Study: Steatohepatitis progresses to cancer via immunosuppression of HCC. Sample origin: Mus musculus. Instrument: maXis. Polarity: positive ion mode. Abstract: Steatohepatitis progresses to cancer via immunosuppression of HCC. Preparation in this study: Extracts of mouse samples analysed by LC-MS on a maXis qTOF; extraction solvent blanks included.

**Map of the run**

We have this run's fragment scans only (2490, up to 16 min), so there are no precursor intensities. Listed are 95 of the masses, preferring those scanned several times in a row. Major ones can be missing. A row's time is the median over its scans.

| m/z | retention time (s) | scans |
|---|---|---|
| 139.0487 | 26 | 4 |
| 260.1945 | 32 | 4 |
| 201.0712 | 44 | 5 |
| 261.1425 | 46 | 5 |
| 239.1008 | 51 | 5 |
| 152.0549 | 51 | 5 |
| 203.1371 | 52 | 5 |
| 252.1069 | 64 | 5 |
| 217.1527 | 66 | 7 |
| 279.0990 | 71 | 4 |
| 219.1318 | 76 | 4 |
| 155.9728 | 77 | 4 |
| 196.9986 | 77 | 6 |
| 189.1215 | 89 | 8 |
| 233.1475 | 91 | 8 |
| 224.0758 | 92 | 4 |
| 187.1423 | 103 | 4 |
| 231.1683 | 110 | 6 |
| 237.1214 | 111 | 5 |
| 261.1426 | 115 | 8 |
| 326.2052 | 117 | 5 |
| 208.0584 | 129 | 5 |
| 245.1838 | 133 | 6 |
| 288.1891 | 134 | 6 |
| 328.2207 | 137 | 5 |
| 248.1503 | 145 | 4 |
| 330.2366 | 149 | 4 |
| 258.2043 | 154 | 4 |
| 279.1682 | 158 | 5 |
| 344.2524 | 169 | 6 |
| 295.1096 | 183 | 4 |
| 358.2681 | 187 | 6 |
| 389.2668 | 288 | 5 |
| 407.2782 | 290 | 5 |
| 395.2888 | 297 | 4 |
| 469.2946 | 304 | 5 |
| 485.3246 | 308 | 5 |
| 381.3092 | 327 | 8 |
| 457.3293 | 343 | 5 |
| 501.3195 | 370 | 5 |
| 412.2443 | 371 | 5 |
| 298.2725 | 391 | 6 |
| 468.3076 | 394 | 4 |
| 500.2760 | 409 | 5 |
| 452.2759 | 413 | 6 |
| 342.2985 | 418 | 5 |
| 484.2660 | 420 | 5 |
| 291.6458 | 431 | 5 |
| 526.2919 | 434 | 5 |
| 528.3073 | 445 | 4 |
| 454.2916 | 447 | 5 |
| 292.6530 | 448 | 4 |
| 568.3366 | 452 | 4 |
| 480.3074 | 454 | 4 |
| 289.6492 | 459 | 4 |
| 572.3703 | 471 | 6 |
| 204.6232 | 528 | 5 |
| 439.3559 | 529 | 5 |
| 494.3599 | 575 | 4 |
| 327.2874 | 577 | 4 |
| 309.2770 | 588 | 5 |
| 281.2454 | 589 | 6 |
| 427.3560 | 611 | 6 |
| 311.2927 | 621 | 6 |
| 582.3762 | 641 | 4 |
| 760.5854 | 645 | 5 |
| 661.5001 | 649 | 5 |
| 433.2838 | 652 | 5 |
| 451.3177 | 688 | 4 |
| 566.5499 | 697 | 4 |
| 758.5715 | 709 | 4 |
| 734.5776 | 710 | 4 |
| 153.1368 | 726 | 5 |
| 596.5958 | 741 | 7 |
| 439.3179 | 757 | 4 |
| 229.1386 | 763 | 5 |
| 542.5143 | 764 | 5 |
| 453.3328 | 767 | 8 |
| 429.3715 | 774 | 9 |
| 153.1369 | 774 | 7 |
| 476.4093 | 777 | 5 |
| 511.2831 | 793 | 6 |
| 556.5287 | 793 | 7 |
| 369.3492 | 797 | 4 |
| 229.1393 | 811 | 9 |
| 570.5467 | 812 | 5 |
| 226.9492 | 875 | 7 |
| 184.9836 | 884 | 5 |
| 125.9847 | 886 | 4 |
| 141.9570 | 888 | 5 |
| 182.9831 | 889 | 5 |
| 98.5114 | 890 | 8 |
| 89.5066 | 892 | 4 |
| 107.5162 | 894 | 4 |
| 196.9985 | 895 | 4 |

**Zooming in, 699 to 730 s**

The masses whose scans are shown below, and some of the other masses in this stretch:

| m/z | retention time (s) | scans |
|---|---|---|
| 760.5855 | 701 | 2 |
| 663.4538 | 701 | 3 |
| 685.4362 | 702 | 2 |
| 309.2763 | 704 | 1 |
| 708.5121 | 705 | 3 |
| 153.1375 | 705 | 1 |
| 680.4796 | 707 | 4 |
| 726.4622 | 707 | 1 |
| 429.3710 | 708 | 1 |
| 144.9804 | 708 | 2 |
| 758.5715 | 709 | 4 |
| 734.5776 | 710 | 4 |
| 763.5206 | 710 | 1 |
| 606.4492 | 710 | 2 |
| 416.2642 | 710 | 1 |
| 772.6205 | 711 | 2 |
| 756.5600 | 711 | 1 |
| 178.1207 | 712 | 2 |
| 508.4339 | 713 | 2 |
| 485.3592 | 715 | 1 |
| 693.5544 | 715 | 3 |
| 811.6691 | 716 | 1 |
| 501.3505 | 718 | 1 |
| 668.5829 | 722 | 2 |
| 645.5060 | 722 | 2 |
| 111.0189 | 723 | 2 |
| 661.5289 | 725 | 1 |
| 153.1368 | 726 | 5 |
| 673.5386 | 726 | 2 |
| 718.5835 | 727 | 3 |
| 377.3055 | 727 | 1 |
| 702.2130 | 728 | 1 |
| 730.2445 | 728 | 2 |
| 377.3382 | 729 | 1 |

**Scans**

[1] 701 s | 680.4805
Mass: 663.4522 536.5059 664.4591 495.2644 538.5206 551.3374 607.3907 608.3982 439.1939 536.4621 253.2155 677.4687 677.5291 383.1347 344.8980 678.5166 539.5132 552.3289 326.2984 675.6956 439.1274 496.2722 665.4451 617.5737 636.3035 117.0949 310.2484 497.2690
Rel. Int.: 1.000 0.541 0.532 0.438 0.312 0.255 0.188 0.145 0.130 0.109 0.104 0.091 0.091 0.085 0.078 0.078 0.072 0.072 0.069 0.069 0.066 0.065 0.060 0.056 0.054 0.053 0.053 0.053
Likely Tris(2,4-di-tert-butylphenyl)phosphate, CC(C)(C)c1ccc(OP(=O)(Oc2ccc(C(C)(C)C)cc2C(C)(C)C)Oc2ccc(C(C)(C)C)cc2C(C)(C)C)c(C(C)(C)C)c1 (C42H63O4P, [M+NH4]+). (p = 0.75). Class: Organic phosphoric acids and derivatives. A better scan would help confirm this.
Chance of each structure for C42H63O4P [M+NH4]+: 0.75 Tris(2,4-di-tert-butylphenyl)phosphate, CC(C)(C)c1ccc(OP(=O)(Oc2ccc(C(C)(C)C)cc2C(C)(C)C)Oc2ccc(C(C)(C)C)cc2C(C)(C)C)c(C(C)(C)C)c1; 0.25 not listed
Peak formulas, by exact mass: 383.1347: C22H24O4P+; 495.2644: C30H40O4P+; 608.3982: C38H57O4P+•; 663.4522: C42H64O4P+; 664.4591: C42H65O4P+•

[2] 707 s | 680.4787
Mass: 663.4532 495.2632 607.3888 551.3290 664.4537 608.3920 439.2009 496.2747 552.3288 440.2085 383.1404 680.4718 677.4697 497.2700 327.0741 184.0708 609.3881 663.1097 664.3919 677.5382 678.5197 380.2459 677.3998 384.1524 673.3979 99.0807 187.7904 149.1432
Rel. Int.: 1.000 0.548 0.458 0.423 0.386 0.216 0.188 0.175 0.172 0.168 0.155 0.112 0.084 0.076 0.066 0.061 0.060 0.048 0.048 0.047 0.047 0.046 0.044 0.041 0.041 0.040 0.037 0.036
Likely Tris(2,4-di-tert-butylphenyl)phosphate, CC(C)(C)c1ccc(OP(=O)(Oc2ccc(C(C)(C)C)cc2C(C)(C)C)Oc2ccc(C(C)(C)C)cc2C(C)(C)C)c(C(C)(C)C)c1 (C42H63O4P, [M+NH4]+). (p = 0.80).
Chance of each structure for C42H63O4P [M+NH4]+: 0.80 Tris(2,4-di-tert-butylphenyl)phosphate, CC(C)(C)c1ccc(OP(=O)(Oc2ccc(C(C)(C)C)cc2C(C)(C)C)Oc2ccc(C(C)(C)C)cc2C(C)(C)C)c(C(C)(C)C)c1; 0.20 not listed
Peak formulas, by exact mass: 184.0708: C5H15NO4P+; 327.0741: C18H16O4P+; 383.1404: C22H24O4P+; 439.2009: C26H32O4P+; 440.2085: C26H33O4P+•; 495.2632: C30H40O4P+; 552.3288: C34H49O4P+•; 607.3888: C38H56O4P+; 663.4532: C42H64O4P+; 680.4718: C42H67NO4P+ precursor

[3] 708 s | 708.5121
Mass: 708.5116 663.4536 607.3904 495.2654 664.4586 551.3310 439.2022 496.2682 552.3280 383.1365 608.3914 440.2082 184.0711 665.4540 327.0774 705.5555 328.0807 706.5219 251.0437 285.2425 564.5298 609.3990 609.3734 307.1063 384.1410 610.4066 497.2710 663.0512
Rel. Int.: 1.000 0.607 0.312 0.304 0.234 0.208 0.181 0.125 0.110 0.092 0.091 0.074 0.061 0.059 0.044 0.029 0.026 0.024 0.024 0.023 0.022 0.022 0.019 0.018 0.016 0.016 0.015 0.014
Neutral losses: C2H7N to 663.4536. Formula candidates: C37H75NO9P+, score 0.28. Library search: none.

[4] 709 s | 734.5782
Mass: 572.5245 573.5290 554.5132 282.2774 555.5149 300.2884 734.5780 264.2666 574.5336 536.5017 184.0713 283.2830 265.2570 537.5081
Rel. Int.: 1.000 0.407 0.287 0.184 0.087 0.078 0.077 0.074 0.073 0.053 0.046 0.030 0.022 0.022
Composition C40H80NO10+; not identified further.

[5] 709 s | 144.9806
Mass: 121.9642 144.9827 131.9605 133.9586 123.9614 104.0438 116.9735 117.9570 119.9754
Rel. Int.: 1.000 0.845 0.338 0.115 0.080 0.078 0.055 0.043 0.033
Reads as inorganic or metal-containing ion. (p = 0.80)

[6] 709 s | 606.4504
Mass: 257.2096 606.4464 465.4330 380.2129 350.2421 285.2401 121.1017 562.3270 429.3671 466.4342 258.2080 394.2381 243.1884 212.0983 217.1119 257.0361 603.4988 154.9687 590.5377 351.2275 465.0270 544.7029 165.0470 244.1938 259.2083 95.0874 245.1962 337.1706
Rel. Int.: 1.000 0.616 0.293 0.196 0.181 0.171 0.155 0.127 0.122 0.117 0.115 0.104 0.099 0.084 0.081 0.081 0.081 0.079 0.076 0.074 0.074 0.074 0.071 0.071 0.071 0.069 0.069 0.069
Ion C32H65NO7P+, likely [M+H]+ of C32H64NO7P; structure open. A better scan would help confirm this. (p = 0.92).
Peak formulas, by exact mass: 257.2096: C15H29O3+; 285.2401: C17H33O3+; 350.2421: C17H37NO4P+; 351.2275: C17H36O5P+; 429.3671: C29H49O2+; 606.4464: C32H65NO7P+ precursor

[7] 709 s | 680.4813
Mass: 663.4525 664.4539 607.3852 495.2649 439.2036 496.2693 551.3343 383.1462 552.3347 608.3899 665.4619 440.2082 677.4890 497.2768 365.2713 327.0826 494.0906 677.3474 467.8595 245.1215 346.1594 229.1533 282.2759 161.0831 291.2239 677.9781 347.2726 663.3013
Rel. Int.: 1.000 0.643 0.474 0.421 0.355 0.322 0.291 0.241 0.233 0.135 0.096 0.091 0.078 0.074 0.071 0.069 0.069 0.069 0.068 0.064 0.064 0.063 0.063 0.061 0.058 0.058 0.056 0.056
[M+NH4]+ of C42H63O4P; best candidate, uncertain: Tris(2,4-di-tert-butylphenyl)phosphate, CC(C)(C)c1ccc(OP(=O)(Oc2ccc(C(C)(C)C)cc2C(C)(C)C)Oc2ccc(C(C)(C)C)cc2C(C)(C)C)c(C(C)(C)C)c1. A better scan would help confirm this. (p = 0.55).
Chance of each structure for C42H63O4P [M+NH4]+: 0.55 Tris(2,4-di-tert-butylphenyl)phosphate, CC(C)(C)c1ccc(OP(=O)(Oc2ccc(C(C)(C)C)cc2C(C)(C)C)Oc2ccc(C(C)(C)C)cc2C(C)(C)C)c(C(C)(C)C)c1; 0.45 not listed
Peak formulas, by exact mass: 282.2759: C18H36NO+; 347.2726: C26H35+; 495.2649: C30H40O4P+; 496.2693: C30H41O4P+•; 497.2768: C30H42O4P+; 552.3347: C34H49O4P+•; 607.3852: C38H56O4P+; 663.4525: C42H64O4P+; 664.4539: C42H65O4P+•

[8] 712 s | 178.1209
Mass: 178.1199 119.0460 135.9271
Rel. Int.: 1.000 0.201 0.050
Tentative composition C11H16NO+. A better scan would help confirm this.

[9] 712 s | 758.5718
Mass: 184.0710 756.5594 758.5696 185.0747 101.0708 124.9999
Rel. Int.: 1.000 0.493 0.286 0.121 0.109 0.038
Likely the lipid PC 34:2 (C42H80NO8P, [M+H]+). A better scan would help confirm this. (p = 0.71).
Peak formulas, by exact mass: 184.0710: C5H15NO4P+; 758.5696: C42H81NO8P+ precursor

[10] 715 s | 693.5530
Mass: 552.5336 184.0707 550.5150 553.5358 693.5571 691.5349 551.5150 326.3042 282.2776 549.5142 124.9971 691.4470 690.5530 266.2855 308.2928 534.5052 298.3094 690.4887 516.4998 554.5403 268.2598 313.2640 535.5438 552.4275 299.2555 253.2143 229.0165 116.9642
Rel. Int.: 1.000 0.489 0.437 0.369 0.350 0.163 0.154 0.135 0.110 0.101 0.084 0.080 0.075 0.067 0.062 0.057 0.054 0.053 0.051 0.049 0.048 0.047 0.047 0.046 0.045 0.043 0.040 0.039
Composition C37H78N2O7P+; not identified further. (p = 0.98).
Peak formulas, by exact mass: 124.9971: C4HN2O3+; 184.0707: C5H15NO4P+; 253.2143: C16H29O2+; 268.2598: C17H34NO+; 282.2776: C18H36NO+; 298.3094: C19H40NO+; 299.2555: C18H35O3+; 308.2928: C20H38NO+; 326.3042: C20H40NO2+; 535.5438: C36H71O2+; 550.5150: C35H68NO3+; 552.5336: C35H70NO3+

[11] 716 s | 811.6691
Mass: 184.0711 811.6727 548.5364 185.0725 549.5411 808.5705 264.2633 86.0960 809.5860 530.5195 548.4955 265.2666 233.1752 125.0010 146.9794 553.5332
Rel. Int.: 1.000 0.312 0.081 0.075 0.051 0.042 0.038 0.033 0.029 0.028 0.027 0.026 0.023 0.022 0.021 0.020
Lipid SM 42:3;O2 (C47H91N2O6P, [M+H]+); chains and positions are not fixed. (p = 0.94).
Peak formulas, by exact mass: 184.0711: C5H15NO4P+; 548.5364: C36H70NO2+

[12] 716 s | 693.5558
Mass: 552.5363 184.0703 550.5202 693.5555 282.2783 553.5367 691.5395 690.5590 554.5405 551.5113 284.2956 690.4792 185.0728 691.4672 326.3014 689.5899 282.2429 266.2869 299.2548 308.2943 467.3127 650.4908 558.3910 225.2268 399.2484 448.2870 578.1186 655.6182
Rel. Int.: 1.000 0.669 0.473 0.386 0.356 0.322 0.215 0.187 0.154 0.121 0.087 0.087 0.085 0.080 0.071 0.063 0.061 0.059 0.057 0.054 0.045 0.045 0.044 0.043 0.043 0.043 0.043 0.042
Composition C37H78N2O7P+; not identified further. (p = 0.96). Class: Organic phosphoric acids and derivatives. A better scan would help confirm this.
Peak formulas, by exact mass: 282.2783: C18H36NO+; 299.2548: C18H35O3+; 308.2943: C20H38NO+; 326.3014: C20H40NO2+; 399.2484: C18H40O7P+; 467.3127: C23H48O7P+; 551.5113: C34H67N2O3+; 693.5555: C37H78N2O7P+ precursor

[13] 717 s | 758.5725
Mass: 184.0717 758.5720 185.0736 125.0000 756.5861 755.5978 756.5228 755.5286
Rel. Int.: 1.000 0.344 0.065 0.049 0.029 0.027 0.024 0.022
Tentatively the lipid PC 34:2 (C42H80NO8P, [M+H]+). (p = 0.52).
Peak formulas, by exact mass: 125.0000: C2H6O4P+; 184.0717: C5H15NO4P+; 758.5720: C42H81NO8P+ precursor

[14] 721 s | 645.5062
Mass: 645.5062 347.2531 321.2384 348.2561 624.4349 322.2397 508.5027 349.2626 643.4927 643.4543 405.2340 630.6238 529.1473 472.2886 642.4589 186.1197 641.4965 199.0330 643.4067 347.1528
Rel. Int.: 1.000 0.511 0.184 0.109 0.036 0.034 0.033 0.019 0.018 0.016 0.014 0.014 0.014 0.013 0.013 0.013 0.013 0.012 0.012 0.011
Tentative composition C38H70NaO6+. (p = 0.76).
Chance of each structure for C38H70O6 [M+Na]+: 0.16 CCCCCCCCC1OC1CCCCCCCC(=O)OCCOC(=O)CCCCCCCC1OC1CCCCCCCC; 0.14 CCCCCCC(O)CC=CCCCCCCCC(=O)OCCOC(=O)CCCCCCCC=CCC(O)CCCCCC; 0.70 not listed

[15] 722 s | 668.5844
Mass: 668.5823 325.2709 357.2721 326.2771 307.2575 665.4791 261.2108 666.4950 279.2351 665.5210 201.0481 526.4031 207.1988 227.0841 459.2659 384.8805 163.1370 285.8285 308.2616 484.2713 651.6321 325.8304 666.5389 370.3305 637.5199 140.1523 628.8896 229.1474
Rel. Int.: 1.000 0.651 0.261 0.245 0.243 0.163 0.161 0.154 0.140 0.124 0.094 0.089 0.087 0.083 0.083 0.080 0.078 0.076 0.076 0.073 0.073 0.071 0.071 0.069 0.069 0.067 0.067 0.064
Tentative composition C40H78NO6+. A better scan would help confirm this.

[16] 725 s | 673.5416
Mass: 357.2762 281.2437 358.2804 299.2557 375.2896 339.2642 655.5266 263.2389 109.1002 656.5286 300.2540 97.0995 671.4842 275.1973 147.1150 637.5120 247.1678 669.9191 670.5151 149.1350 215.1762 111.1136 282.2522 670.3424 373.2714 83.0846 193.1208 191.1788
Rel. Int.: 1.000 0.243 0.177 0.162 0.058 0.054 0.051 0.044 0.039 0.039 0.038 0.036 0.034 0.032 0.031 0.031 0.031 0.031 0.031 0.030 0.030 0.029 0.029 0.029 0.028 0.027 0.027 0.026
Likely CCCCCCCCC=CCCCCCCCC(=O)OC1CCC2(C)C(C1)CC(O)C1C2CC(O)C2(C)C(C(C)CCC(=O)O)CCC12 or a close isomer (C42H72O6, [M+H]+). (p = 0.76).
Peak formulas, by exact mass: 281.2437: C18H33O2+; 299.2557: C18H35O3+; 339.2642: C24H35O+; 357.2762: C24H37O2+; 655.5266: C42H71O5+

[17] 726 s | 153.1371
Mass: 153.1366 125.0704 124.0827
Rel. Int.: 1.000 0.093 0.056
Tentative composition C9H17N2+. A better scan would help confirm this.

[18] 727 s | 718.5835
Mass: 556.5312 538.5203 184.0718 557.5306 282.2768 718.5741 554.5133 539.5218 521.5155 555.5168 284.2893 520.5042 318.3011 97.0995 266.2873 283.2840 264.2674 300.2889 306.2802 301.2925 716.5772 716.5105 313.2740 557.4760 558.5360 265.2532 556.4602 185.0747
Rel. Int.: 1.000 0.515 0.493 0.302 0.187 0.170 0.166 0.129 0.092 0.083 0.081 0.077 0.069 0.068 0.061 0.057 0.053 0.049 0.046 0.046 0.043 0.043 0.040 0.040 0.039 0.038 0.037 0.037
Neutral losses: C6H10O5 to 556.5312, C6H12O6 to 538.5203. By mass alone: 97.0995 C7H13+. No formula scored well. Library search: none.

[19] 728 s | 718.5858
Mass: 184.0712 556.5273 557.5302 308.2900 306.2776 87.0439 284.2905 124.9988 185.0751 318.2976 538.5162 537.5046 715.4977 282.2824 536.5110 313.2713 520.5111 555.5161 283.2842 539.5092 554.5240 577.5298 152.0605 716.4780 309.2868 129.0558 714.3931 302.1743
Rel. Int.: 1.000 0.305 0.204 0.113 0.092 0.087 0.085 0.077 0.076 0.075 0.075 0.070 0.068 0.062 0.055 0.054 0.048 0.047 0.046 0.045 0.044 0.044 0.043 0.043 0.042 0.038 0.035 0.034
Neutral losses: C6H10O5 to 556.5273. By mass alone: 87.0439 C4H7O2+. No formula scored well. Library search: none.

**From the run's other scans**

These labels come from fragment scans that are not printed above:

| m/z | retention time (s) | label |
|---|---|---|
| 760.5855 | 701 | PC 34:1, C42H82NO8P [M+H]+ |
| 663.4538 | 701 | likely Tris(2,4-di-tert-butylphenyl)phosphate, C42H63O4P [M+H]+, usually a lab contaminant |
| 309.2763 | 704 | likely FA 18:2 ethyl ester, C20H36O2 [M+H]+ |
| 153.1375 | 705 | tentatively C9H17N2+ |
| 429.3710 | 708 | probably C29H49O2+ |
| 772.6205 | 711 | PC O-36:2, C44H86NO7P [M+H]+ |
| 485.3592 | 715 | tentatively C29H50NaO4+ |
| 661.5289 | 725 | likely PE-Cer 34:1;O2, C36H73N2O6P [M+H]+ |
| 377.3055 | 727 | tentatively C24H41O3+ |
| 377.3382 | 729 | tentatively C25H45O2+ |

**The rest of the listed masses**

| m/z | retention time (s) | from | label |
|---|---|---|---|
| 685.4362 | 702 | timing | probably [M+Na]+ of the molecule that gives 680.4796 (likely Tris(2,4-di-tert-butylphenyl)phosphate), usually a lab contaminant |
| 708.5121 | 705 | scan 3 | unknown |
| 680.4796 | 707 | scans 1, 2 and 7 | likely Tris(2,4-di-tert-butylphenyl)phosphate, C42H63O4P [M+NH4]+, usually a lab contaminant |
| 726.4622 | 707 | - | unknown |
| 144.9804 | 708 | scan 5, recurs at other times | probably an inorganic or metal-containing ion (perhaps background, or a peak's tail) |
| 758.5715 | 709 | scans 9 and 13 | likely PC 34:2, C42H80NO8P [M+H]+ |
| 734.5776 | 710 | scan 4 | probably C40H80NO10+ |
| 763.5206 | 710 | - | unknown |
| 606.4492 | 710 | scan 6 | probably C32H64NO7P [M+H]+ |
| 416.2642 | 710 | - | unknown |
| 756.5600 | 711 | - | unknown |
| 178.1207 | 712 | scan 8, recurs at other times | tentatively C11H16NO+ (perhaps background, or a peak's tail) |
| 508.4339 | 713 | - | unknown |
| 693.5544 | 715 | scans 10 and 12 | C37H78N2O7P+ |
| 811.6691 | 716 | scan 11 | SM 42:3;O2, C47H91N2O6P [M+H]+ |
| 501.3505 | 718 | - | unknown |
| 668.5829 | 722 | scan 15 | tentatively C40H78NO6+ |
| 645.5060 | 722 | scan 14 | tentatively C38H70NaO6+ |
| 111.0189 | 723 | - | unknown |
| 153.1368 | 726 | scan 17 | tentatively C9H17N2+ |
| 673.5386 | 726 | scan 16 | likely CCCCCCCCC=CCCCCCCCC(=O)OC1CCC2(C)C(C1)CC(O)C1C2CC(O)C2(C)C(C(C)CCC(=O)O)CCC12 or an isomer, C42H72O6 [M+H]+ |
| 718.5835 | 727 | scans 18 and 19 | unknown |
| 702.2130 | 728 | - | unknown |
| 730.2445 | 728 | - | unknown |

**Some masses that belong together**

- At 707 s, 2 masses probably come from one molecule, likely Tris(2,4-di-tert-butylphenyl)phosphate (C42H63O4P), usually a lab contaminant: 680.4796 [M+NH4]+ and 685.4362 [M+Na]+.